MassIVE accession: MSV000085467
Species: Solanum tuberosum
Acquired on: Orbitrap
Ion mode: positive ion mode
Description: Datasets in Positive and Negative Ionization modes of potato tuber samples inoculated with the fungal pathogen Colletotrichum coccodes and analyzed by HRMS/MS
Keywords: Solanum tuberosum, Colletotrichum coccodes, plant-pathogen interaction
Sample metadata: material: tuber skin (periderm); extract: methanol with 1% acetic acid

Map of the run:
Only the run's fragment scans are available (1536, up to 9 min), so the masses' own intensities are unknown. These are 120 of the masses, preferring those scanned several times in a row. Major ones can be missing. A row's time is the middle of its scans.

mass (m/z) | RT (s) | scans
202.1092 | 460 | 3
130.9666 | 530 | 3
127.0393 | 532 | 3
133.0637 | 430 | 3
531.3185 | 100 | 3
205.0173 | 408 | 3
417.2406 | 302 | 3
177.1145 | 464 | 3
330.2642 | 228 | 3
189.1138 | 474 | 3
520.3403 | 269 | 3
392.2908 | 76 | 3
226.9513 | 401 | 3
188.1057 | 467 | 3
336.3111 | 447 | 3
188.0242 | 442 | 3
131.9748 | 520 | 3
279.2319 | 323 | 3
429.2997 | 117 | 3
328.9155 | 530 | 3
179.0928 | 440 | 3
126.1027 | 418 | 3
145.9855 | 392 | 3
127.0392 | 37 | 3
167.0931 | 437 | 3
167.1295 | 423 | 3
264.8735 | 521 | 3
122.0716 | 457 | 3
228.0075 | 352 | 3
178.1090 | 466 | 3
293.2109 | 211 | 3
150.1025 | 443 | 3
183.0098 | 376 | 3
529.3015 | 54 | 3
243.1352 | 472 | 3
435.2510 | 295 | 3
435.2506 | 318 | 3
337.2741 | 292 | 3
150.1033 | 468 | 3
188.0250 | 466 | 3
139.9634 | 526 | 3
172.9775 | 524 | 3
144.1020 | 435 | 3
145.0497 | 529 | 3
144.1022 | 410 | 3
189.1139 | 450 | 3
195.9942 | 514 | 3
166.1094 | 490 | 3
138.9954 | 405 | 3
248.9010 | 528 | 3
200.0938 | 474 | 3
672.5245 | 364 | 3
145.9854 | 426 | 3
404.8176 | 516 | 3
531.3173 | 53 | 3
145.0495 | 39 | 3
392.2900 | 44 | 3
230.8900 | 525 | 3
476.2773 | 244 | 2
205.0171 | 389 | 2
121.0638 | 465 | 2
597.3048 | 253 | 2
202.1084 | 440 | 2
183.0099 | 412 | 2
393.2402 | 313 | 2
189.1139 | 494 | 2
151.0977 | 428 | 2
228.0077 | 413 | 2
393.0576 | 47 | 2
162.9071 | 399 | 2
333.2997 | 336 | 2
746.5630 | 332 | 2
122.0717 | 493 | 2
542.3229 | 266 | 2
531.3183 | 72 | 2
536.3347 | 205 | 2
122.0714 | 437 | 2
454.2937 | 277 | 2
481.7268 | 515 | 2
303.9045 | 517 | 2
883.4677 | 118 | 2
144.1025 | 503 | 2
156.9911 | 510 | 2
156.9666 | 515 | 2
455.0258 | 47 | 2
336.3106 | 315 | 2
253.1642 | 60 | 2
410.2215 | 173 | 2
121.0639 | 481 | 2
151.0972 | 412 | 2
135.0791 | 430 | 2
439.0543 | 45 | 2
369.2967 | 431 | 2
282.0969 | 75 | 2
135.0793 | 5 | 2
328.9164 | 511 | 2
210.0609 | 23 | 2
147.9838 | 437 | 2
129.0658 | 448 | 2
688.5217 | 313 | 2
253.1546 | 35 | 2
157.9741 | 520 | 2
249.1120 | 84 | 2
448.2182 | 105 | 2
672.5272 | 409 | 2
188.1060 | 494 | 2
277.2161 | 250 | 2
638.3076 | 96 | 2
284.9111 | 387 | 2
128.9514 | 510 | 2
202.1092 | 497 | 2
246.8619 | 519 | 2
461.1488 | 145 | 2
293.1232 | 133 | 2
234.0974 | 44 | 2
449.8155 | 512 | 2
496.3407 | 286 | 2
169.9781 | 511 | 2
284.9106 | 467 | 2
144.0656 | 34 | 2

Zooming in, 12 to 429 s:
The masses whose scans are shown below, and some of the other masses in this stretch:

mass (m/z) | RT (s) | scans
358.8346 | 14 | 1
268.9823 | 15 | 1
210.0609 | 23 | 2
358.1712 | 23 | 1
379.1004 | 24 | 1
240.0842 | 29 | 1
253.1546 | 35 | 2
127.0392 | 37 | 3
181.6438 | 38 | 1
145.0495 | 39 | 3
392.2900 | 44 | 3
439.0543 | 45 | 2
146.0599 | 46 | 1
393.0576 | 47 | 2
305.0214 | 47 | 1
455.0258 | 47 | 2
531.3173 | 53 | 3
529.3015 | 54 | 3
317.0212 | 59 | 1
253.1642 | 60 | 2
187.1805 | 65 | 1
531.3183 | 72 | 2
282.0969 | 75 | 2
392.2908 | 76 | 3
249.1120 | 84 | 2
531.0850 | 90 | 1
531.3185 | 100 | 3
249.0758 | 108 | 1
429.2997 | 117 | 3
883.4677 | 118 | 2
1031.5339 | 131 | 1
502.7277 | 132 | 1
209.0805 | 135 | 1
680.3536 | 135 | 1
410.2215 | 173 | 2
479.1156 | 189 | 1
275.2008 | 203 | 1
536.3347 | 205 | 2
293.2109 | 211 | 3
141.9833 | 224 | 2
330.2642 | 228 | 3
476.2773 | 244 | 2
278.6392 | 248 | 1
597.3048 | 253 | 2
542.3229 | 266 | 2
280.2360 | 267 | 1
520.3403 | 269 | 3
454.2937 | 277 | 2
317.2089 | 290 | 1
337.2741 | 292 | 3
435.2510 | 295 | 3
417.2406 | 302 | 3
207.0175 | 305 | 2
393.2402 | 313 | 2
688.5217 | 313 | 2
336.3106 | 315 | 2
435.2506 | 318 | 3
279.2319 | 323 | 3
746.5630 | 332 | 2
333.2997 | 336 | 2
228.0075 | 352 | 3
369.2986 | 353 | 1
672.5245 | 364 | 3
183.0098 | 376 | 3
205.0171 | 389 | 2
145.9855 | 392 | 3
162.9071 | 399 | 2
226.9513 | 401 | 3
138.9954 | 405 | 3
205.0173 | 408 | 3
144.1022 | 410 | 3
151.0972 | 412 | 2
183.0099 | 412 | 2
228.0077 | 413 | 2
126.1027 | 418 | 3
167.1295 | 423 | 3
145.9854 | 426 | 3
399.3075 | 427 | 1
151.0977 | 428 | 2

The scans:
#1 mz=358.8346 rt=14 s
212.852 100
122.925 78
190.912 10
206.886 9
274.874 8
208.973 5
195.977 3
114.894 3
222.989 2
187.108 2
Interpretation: Likely inorganic or metal-containing ion.

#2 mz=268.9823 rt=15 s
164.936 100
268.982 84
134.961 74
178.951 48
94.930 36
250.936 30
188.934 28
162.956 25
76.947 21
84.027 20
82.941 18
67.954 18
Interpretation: Likely inorganic or metal-containing ion.

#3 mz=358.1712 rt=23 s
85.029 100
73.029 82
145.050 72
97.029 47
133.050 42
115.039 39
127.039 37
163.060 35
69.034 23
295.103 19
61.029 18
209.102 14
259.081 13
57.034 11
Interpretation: Tentatively Gaultherioside, CCOC1OC(COC2OCC(O)C(O)C2O)C(O)C(O)C1O or a related isomer (C13H24O10, [M+NH4]+).

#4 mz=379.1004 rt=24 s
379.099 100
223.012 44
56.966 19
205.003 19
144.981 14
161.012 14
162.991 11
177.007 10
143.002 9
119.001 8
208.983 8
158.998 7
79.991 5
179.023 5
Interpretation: Appears at about the same time as scan 3, and the two masses fit one molecule, C13H24O10, as [M+NH4]+ there and [M+K]+ here. That would make the ion C13H24KO10+.

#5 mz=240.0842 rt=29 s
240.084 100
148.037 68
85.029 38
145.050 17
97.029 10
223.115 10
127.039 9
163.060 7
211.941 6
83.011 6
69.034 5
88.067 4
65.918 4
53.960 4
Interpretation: Ranked ion formulas (unconfirmed): C9H15NNaO5+ 0.18. Low-mass fragments fit 97.029 C5H5O2+, 85.029 C4H5O2+, 69.034 C4H5O+.

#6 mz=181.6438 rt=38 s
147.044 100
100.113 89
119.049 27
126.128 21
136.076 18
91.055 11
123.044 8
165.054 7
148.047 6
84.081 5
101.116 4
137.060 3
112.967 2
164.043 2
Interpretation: No annotation.

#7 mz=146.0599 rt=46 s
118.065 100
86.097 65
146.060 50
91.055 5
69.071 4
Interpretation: Composition C9H8NO+; not identified further. A better scan would help confirm this.

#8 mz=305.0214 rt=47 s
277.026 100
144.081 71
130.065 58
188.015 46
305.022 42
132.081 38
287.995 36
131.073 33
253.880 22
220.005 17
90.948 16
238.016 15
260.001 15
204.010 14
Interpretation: Probably not a sample metabolite as such: iron adduct ion, FeC12H13N2O4+.

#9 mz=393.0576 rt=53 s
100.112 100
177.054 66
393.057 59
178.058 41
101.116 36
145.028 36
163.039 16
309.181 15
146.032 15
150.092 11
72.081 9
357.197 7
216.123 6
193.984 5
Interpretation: Low-mass fragments fit 100.112 C6H14N+, 72.081 C4H10N+.

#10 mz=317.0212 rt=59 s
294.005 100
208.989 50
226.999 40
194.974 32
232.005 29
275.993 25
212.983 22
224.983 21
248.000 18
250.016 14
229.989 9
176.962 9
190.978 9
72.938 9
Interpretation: Probably not a sample metabolite as such: iron adduct ion, FeC13H13N2O4+.

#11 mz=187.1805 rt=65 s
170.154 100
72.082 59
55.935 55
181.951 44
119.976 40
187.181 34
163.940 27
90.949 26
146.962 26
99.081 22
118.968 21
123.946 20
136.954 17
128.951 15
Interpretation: Ion C10H23N2O+, likely [M+H]+ of C10H22N2O; structure open. Much of the strong signal is not assigned to this ion.

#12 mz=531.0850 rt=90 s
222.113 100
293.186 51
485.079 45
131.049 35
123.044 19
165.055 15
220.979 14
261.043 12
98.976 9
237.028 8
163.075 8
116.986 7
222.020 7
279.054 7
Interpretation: Precursor loses CH2O2 to 485.079. Low-mass fragments fit 123.044 C7H7O2+.

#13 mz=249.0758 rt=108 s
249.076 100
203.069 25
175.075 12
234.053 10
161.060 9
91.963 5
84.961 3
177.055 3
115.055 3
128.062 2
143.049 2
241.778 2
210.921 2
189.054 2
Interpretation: Precursor loses CH2O2 to 203.069, C2H2O3 to 175.075. Low-mass fragments fit 115.055 C9H7+.

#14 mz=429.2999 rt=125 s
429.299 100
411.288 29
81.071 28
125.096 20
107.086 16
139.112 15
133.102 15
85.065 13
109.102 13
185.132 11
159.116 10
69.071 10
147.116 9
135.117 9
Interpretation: Composition C27H41O4+; not identified further.

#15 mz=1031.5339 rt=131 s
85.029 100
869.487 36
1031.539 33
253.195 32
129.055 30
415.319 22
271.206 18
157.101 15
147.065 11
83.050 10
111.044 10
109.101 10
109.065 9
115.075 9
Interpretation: Low-mass fragments fit 157.101 C12H13+, 109.101 C8H13+, 85.029 C4H5O2+, 83.050 C5H7O+.

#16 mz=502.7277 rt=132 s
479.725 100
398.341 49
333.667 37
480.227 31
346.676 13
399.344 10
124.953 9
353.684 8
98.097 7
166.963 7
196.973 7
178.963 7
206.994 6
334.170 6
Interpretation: Likely inorganic or metal-containing ion.

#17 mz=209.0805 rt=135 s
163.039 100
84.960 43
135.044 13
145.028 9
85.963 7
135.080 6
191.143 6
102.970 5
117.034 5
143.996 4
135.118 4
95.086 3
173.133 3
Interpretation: Likely Ethyl caffeate, CCOC(=O)C=Cc1ccc(O)c(O)c1 (C11H12O4, [M+H]+). Likely class: Cinnamic acids and derivatives.
Possible structures for C11H12O4 [M+H]+ (probability): 0.88 Ethyl caffeate, CCOC(=O)C=Cc1ccc(O)c(O)c1; 0.12 something else

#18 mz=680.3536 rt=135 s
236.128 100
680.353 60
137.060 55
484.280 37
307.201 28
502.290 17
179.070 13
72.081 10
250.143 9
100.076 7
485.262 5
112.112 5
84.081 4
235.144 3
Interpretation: Low-mass fragments fit 100.076 C5H10NO+, 72.081 C4H10N+.

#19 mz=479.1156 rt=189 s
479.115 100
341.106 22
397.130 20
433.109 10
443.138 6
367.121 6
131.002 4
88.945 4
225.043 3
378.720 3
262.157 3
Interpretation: Precursor loses HCl to 443.138, CH2O2 to 433.109.

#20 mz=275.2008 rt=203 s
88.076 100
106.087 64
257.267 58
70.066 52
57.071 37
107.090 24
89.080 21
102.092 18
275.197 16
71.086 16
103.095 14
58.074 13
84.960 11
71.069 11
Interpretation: Low-mass fragments fit 71.086 C5H11+, 70.066 C4H8N+, 57.071 C4H9+. Possible markers: 70.066 (proline immonium).

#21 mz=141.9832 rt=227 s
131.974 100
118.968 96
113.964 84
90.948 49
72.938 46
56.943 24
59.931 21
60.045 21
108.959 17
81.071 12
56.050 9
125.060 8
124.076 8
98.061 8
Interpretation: Probably not a sample metabolite as such: chromium adduct ion, CrC2H6N2O2+.

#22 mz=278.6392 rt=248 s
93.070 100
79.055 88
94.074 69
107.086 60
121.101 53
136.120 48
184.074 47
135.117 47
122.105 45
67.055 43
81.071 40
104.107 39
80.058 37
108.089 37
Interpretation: Low-mass fragments fit 67.055 C5H7+.

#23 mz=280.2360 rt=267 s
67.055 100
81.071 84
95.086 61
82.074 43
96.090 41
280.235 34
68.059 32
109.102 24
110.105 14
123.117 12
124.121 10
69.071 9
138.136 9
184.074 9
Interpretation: Composition C18H31O2+; not identified further. Likely class: Fatty Acyls. The selected precursor is its M+1 isotope peak.

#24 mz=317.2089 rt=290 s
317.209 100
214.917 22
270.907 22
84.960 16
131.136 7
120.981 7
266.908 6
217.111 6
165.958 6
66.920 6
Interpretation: Composition C18H30NaO3+; not identified further. This ion alone may not settle the call.

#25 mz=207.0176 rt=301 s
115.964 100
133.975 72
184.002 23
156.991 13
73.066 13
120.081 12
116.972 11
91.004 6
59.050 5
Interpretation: Likely inorganic or metal-containing ion.

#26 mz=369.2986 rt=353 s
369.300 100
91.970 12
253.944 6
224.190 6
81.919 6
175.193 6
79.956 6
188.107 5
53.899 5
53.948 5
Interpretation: Composition C20H42NaO4+; not identified further. This ion alone may not settle the call.

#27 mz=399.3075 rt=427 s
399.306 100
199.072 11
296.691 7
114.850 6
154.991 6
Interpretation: Composition C21H44NaO5+; not identified further. This ion alone may not settle the call.

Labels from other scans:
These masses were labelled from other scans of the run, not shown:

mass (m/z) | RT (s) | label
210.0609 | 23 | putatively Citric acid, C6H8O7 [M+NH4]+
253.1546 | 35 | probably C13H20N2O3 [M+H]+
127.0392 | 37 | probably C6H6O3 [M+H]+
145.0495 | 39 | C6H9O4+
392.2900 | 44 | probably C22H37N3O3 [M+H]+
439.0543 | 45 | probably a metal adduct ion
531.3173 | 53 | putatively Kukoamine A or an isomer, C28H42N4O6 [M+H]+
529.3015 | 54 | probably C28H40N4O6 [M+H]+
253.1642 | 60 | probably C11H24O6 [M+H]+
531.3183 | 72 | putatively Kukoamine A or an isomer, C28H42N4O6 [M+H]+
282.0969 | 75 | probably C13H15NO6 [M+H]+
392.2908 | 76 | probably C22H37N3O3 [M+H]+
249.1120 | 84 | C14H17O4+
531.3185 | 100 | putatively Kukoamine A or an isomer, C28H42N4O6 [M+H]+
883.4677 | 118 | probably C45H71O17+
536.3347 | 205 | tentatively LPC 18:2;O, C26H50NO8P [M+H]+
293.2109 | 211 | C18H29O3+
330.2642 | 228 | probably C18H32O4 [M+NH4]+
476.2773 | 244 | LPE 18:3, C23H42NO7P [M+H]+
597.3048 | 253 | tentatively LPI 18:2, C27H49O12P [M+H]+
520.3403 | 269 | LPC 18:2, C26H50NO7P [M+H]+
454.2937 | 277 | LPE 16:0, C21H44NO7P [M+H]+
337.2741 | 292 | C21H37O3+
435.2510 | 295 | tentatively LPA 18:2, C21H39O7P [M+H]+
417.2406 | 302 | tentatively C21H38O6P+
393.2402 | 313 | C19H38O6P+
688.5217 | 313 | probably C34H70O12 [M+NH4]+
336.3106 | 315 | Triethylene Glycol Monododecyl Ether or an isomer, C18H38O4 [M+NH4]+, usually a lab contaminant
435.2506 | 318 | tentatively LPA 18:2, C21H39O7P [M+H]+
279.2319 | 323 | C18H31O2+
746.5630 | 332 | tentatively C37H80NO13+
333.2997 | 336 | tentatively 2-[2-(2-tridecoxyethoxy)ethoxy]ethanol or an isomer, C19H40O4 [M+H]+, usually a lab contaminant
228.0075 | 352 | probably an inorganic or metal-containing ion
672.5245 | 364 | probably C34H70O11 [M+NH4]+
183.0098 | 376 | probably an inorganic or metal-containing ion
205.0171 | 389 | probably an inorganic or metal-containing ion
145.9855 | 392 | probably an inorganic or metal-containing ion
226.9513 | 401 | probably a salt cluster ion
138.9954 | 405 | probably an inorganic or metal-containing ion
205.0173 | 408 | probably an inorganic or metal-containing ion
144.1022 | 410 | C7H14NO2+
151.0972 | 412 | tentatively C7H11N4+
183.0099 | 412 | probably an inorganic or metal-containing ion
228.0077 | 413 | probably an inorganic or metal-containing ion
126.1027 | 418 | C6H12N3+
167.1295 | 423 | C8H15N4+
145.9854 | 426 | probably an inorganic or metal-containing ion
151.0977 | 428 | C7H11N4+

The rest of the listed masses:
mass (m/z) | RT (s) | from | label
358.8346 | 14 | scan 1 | probably an inorganic or metal-containing ion
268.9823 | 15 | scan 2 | probably an inorganic or metal-containing ion
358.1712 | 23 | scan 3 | tentatively Gaultherioside or an isomer, C13H24O10 [M+NH4]+
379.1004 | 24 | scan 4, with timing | probably [M+K]+ of the molecule that gives 358.1712 (tentatively Gaultherioside or an isomer)
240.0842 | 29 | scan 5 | no label
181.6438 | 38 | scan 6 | no label
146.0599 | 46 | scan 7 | probably C9H8NO+
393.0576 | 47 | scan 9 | no label
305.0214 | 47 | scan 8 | probably an iron adduct ion
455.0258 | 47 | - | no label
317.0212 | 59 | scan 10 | probably an iron adduct ion
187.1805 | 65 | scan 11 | probably C10H22N2O [M+H]+ (the spectrum may be mixed)
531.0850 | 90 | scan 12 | no label
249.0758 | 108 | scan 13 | no label
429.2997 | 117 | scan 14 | C27H41O4+
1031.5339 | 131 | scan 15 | no label
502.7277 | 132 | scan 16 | probably an inorganic or metal-containing ion
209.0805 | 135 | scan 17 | likely Ethyl caffeate, C11H12O4 [M+H]+
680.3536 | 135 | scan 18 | no label
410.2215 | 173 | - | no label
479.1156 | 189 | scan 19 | no label
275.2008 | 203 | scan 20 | no label
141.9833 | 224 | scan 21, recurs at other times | probably a chromium adduct ion (perhaps background, or a peak's tail)
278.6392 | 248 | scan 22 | no label
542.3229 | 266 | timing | probably [M+Na]+ of the molecule that gives 520.3403 (LPC 18:2)
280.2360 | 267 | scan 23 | perhaps an isotope peak of C18H31O2+
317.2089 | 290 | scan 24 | probably C18H30NaO3+
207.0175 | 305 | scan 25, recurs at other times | probably an inorganic or metal-containing ion (perhaps background, or a peak's tail)
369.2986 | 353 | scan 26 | probably C20H42NaO4+
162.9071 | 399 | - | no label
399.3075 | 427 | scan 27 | probably C21H44NaO5+

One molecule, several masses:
- At 23 s, 2 masses probably come from one molecule, tentatively Gaultherioside or an isomer (C13H24O10): 358.1712 [M+NH4]+ and 379.1004 [M+K]+.
- At 269 s, 2 masses probably come from one molecule, LPC 18:2 (C26H50NO7P): 520.3403 [M+H]+ and 542.3229 [M+Na]+.